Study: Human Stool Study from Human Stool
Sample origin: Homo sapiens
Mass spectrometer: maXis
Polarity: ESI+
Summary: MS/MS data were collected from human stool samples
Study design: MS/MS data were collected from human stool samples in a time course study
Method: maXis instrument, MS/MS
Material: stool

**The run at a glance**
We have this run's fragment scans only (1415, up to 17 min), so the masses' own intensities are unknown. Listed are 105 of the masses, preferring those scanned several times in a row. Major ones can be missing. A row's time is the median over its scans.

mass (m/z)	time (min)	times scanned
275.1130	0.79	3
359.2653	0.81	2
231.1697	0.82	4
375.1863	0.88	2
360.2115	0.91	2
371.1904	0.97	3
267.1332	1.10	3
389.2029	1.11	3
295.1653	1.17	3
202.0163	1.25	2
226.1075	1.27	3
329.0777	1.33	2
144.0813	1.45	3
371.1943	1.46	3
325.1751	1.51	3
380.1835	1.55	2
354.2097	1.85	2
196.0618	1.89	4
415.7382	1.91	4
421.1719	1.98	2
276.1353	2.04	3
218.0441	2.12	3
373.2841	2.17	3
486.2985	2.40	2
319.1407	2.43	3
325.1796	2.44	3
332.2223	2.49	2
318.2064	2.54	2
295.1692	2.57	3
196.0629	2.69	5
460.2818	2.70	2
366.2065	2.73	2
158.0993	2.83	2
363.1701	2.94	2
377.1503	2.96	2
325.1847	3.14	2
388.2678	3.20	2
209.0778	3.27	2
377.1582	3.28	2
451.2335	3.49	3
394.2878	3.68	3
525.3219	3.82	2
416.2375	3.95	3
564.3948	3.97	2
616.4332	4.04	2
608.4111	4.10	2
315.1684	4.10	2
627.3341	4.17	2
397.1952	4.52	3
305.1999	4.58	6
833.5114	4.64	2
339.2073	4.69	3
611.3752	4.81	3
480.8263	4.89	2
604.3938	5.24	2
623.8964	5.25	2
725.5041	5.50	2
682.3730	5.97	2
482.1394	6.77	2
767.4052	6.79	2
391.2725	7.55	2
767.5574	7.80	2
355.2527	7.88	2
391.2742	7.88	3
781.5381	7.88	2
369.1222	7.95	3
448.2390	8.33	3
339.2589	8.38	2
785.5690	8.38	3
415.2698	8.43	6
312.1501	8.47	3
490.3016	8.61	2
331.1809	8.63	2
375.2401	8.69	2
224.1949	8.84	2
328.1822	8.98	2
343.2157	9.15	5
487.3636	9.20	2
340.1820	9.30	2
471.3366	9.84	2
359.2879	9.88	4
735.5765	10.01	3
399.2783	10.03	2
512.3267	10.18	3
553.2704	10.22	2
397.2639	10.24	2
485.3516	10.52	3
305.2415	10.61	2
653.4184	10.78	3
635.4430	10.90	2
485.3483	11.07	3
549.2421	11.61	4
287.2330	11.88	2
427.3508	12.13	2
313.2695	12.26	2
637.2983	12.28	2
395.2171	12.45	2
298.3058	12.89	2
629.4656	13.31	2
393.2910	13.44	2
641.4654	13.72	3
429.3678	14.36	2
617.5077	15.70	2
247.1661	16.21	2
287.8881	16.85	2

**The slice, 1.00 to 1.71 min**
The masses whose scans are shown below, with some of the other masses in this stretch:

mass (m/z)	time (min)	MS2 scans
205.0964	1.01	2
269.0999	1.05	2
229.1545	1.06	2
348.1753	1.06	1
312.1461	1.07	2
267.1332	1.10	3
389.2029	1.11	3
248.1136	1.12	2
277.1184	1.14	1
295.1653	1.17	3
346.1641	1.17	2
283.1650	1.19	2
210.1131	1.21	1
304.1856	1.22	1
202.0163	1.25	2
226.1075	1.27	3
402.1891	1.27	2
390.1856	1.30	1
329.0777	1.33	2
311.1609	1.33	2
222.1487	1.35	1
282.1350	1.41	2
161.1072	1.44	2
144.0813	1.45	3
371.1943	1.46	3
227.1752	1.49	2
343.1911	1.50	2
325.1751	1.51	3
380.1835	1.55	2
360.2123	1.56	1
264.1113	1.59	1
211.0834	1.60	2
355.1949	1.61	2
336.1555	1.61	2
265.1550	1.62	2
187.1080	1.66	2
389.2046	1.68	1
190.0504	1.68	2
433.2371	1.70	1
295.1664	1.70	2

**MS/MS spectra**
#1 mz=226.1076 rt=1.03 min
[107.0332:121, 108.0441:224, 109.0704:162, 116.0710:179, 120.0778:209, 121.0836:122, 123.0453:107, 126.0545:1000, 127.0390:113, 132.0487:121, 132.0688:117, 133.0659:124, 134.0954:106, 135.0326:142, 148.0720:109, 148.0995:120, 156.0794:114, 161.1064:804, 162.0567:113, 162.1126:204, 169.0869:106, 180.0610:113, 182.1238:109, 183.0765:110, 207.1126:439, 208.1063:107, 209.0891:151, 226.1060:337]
Tentative composition C11H16NO4+. A better scan would help confirm this. Confidence 0.90.

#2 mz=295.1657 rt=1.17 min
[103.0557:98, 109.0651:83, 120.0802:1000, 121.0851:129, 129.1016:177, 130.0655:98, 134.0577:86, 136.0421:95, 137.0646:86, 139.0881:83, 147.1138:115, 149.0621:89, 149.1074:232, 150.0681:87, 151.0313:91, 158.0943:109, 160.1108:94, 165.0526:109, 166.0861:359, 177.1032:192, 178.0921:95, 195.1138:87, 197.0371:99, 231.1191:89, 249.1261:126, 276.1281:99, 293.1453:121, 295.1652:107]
Losses from the precursor: C2H6O to 249.1261, C6H10O4 to 149.1074. Tentative composition C15H23N2O4+. A better scan would help confirm this. Confidence 0.78.

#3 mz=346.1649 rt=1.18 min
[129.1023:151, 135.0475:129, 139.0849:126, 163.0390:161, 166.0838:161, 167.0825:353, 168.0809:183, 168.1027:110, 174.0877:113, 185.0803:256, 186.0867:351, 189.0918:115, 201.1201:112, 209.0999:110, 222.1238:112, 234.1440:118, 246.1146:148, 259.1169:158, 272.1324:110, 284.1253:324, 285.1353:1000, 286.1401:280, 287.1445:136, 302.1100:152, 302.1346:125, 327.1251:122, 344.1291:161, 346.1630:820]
Ion C19H24NO5+, likely [M+H]+ of C19H23NO5; structure open. A better scan would help confirm this. Confidence 0.73.

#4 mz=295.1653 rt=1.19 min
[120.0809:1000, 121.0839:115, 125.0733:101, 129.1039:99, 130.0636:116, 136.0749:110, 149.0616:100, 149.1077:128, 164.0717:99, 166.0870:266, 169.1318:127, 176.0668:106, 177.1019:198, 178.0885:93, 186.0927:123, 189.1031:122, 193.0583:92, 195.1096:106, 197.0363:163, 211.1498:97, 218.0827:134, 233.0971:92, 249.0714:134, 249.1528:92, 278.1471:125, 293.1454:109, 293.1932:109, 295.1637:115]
Losses from the precursor: C6H10O4 to 149.1077. Tentative composition C15H23N2O4+. Confidence 0.53.

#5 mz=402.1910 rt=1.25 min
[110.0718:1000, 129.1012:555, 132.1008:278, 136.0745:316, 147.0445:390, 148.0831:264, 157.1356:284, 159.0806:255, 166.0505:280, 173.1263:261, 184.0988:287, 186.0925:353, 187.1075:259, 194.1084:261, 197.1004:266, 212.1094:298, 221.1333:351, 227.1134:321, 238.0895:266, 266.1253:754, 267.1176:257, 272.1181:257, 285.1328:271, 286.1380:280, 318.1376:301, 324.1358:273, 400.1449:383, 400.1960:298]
Formula: undetermined. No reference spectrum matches.

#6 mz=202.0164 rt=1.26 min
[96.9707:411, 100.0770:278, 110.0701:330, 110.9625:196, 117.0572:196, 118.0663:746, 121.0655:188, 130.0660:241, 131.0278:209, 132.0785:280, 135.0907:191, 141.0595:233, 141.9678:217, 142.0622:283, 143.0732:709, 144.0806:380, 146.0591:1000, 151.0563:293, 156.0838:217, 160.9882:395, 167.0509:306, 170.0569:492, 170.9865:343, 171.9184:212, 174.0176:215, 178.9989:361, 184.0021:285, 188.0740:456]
Formula: undetermined. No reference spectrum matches.

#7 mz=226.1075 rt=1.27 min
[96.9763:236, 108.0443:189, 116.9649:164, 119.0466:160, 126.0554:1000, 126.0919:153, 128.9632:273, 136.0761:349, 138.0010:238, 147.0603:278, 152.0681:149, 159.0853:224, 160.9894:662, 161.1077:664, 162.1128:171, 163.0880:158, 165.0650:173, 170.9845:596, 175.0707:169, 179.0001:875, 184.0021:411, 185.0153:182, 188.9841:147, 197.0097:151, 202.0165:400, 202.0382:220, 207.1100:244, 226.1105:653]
Formula: undetermined. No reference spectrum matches.

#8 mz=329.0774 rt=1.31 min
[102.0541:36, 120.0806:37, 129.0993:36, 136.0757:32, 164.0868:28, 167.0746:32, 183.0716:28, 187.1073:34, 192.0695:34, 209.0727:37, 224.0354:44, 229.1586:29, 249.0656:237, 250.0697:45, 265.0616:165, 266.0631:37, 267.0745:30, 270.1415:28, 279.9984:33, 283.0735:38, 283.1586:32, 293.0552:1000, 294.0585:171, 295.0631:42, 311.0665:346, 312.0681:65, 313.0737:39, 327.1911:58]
Ion C16H13N2O6+, likely [M+H]+ of C16H12N2O6; structure open. Confidence 0.95.
Chance of each structure for C16H12N2O6 [M+H]+:
Actinocin, Cc1c2oc3c(C)ccc(C(=O)O)c3nc-2c(C(=O)O)c(N)c1=O 11%
not listed 89%

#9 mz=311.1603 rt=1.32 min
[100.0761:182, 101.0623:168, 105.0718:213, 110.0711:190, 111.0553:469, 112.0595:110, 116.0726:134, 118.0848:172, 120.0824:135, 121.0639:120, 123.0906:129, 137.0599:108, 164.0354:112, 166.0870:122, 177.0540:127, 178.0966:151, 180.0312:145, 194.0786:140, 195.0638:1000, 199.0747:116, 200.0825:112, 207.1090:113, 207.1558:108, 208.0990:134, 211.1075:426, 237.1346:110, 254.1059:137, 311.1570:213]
By mass alone: 118.0848 C5H12NO2+. Ranked ion formulas (unconfirmed): C15H23N2O5+ 0.25. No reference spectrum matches.

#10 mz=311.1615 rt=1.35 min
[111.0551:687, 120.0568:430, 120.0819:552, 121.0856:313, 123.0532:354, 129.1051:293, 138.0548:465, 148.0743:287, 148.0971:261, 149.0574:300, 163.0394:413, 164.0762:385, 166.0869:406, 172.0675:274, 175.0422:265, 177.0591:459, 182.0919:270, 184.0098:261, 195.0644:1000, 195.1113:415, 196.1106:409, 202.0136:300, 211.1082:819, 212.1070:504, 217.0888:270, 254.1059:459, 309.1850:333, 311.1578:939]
By mass alone: 121.0856 C5H13O3+. Formula: undetermined. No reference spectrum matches.

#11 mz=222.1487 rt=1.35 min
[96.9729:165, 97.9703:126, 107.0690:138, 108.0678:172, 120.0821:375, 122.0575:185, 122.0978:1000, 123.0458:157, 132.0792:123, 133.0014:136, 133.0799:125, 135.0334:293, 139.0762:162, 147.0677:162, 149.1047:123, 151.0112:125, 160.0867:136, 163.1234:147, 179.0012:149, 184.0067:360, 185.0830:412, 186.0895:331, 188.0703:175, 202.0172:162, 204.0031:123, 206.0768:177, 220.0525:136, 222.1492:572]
Tentative composition C13H20NO2+. Much of the strong signal is not assigned to this ion.

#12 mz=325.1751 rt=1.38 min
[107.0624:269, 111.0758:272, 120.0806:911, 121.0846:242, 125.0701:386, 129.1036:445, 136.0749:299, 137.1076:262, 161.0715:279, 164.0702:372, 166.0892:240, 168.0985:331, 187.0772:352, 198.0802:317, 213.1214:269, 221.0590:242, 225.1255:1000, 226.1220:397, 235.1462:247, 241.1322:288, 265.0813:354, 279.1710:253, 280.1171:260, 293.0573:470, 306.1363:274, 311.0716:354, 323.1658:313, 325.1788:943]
Losses from the precursor: C2H7N to 280.1171, CH2O2 to 279.1710. Formula: undetermined. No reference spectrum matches.

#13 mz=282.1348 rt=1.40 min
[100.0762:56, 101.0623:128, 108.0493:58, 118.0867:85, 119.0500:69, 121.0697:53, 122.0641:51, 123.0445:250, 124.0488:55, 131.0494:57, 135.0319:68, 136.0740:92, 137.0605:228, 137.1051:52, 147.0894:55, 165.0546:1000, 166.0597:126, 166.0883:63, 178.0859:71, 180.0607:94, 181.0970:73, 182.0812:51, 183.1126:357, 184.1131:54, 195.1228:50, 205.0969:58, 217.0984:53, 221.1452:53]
Tentative composition C14H20NO5+. Confidence 0.82.

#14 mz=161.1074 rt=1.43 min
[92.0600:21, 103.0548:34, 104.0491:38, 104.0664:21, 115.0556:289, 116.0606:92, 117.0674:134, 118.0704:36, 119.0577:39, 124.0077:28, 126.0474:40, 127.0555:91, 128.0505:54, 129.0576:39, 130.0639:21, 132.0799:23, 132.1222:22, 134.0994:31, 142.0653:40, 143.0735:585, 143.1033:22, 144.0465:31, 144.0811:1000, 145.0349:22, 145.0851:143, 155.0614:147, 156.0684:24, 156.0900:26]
Losses from the precursor: NH3 to 144.0811. Likely Tryptamine, NCCc1c[nH]c2ccccc12 (C10H12N2, [M+H]+). Confidence 0.82.
Chance of each structure for C10H12N2 [M+H]+:
Tryptamine, NCCc1c[nH]c2ccccc12 82%
not listed 18%

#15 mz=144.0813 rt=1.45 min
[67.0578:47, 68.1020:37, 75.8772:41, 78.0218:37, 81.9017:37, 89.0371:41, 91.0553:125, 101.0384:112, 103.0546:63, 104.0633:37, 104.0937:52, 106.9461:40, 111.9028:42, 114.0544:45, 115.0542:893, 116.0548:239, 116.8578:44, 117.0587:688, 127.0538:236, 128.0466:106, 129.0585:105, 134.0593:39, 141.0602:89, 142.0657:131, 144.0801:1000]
Comes out with scan 14, and together they fit one molecule, C10H12N2, as [M+H]+ there and [M+H-NH3]+ here. The ion is then C10H10N+.

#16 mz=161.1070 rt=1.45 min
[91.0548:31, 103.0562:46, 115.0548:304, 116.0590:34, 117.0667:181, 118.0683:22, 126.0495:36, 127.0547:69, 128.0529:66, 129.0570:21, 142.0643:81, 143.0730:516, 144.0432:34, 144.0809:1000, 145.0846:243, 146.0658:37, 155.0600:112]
Losses from the precursor: NH3 to 144.0809. Likely Tryptamine, NCCc1c[nH]c2ccccc12 (C10H12N2, [M+H]+). Confidence 0.83. Likely class: Indoles and derivatives.
Chance of each structure for C10H12N2 [M+H]+:
Tryptamine, NCCc1c[nH]c2ccccc12 83%
not listed 17%

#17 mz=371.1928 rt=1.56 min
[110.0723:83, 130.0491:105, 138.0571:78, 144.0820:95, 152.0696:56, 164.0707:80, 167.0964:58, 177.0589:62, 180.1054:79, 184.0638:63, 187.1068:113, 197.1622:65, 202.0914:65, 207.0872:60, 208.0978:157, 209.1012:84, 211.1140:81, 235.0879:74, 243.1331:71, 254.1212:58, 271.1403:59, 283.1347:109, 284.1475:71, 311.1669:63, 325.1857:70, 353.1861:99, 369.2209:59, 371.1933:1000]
Losses from the precursor: CH2O2 to 325.1857. Tentative composition C21H27N2O4+. A better scan would help confirm this. Confidence 0.51.

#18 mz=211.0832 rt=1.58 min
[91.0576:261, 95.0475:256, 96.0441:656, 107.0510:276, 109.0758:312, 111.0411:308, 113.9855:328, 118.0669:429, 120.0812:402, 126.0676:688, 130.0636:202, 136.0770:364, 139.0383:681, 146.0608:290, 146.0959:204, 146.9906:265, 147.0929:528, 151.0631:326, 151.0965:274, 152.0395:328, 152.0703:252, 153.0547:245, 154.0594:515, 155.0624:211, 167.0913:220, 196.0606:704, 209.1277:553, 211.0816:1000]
Losses from the precursor: C2H4O2 to 151.0631. Tentatively 1,3,7-trimethyluric acid, Cn1c(=O)c2c(nc(O)n2C)n(C)c1=O (C8H10N4O3, [M+H]+).

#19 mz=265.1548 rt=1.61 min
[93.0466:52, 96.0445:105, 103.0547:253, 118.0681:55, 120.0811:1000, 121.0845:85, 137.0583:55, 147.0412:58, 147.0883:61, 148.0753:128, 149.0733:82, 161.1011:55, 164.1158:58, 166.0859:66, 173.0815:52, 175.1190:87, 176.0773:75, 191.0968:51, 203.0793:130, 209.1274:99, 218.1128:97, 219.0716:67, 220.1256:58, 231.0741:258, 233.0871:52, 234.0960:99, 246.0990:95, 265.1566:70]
Tentative composition C14H21N2O3+. Confidence 0.55.

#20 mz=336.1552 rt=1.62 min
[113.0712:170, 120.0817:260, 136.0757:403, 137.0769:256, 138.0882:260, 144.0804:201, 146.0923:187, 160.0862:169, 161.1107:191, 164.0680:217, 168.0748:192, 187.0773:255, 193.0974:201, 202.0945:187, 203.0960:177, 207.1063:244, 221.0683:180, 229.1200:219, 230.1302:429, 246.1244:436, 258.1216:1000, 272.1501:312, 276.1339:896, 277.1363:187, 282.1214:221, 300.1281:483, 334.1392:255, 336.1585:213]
Losses from the precursor: 3 H2O to 282.1214, C2H4O2 to 276.1339. Formula: undetermined. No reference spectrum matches.

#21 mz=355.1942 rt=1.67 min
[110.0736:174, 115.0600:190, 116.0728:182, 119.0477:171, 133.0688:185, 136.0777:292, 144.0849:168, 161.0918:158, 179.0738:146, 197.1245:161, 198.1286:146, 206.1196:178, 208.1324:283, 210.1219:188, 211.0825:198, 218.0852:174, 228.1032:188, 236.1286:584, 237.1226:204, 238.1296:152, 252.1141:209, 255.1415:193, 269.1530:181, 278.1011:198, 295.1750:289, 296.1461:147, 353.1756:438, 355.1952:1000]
Losses from the precursor: C2H4O2 to 295.1750. Formula: undetermined. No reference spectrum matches.

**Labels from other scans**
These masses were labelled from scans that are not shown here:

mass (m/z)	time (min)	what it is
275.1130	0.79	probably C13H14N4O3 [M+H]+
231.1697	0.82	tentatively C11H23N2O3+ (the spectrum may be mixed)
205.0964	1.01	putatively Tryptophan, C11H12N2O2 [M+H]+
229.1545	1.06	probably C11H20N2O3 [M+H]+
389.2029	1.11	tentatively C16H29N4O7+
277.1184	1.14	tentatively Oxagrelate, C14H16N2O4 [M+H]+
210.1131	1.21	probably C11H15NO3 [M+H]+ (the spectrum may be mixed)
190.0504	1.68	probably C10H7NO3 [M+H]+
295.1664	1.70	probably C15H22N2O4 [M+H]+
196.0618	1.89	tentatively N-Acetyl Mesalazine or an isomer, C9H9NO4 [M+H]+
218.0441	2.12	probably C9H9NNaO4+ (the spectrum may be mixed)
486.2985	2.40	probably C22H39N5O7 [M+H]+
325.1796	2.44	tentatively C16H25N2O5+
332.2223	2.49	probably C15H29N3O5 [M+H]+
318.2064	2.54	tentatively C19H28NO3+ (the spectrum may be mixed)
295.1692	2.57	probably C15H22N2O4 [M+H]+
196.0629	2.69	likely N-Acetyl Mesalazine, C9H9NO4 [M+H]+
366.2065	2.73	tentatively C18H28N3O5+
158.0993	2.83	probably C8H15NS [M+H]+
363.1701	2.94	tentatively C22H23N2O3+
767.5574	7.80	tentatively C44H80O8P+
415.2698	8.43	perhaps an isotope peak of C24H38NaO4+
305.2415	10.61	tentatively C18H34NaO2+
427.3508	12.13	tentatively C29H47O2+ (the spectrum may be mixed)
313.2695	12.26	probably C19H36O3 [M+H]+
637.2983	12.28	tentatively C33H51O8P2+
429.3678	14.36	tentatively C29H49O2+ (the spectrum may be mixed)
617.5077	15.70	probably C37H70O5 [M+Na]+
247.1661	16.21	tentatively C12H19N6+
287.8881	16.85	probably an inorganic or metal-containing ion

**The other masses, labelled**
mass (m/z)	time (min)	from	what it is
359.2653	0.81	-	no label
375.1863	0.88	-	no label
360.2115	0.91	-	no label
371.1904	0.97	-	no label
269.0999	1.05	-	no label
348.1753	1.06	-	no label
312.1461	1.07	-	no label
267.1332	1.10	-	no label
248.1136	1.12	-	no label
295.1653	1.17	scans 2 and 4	tentatively C15H23N2O4+
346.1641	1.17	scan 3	probably C19H23NO5 [M+H]+
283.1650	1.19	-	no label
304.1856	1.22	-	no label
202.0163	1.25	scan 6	no label
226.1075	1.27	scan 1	tentatively C11H16NO4+
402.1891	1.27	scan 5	no label
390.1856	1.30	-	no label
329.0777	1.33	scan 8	probably C16H12N2O6 [M+H]+
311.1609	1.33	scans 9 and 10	no label
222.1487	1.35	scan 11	tentatively C13H20NO2+ (the spectrum may be mixed)
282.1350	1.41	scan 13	tentatively C14H20NO5+
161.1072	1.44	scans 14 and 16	likely Tryptamine, C10H12N2 [M+H]+
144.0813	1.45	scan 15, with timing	probably [M+H-NH3]+ of the molecule that gives 161.1072 (likely Tryptamine)
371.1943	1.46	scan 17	tentatively C21H27N2O4+
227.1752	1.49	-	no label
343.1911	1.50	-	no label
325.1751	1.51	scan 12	no label
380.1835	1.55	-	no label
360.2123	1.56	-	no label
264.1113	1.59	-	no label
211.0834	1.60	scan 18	tentatively 1,3,7-trimethyluric acid, C8H10N4O3 [M+H]+
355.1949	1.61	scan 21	no label
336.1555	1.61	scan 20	no label
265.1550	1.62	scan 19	tentatively C14H21N2O3+
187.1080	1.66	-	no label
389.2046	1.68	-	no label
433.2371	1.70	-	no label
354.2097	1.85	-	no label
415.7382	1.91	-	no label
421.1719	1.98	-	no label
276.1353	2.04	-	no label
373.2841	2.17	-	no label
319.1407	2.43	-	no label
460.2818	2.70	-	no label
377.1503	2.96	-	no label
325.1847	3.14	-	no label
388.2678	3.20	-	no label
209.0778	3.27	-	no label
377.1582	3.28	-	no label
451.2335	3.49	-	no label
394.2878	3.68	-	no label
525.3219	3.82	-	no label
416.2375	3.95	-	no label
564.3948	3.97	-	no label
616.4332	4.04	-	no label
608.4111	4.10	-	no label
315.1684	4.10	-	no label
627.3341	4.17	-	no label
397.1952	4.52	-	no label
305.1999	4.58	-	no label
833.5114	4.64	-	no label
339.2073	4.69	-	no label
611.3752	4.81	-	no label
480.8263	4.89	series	probably an ethoxylated polymer, in a series with steps of C2H4O
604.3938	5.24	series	probably an ethoxylated polymer, in a series with steps of C2H4O
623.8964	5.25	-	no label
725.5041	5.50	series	probably an ethoxylated polymer, in a series with steps of C2H4O
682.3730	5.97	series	probably an ethoxylated polymer, in a series with steps of C2H4O
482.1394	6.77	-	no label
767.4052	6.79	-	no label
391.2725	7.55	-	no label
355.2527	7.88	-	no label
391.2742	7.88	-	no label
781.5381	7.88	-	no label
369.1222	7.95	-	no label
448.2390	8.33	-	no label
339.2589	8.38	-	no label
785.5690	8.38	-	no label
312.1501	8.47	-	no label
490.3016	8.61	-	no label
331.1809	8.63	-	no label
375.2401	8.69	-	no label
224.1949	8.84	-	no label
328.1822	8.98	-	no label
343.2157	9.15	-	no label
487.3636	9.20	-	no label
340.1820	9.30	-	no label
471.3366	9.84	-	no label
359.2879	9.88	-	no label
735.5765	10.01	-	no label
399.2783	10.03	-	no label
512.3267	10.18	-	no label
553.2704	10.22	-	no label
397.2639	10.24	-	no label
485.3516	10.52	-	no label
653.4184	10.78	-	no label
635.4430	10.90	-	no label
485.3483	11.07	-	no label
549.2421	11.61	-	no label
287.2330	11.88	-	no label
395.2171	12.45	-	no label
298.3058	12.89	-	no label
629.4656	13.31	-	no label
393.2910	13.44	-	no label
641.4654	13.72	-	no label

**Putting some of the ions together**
- At 1.44 min, 2 masses probably come from one molecule, likely Tryptamine (C10H12N2): 161.1072 [M+H]+ and 144.0813 [M+H-NH3]+.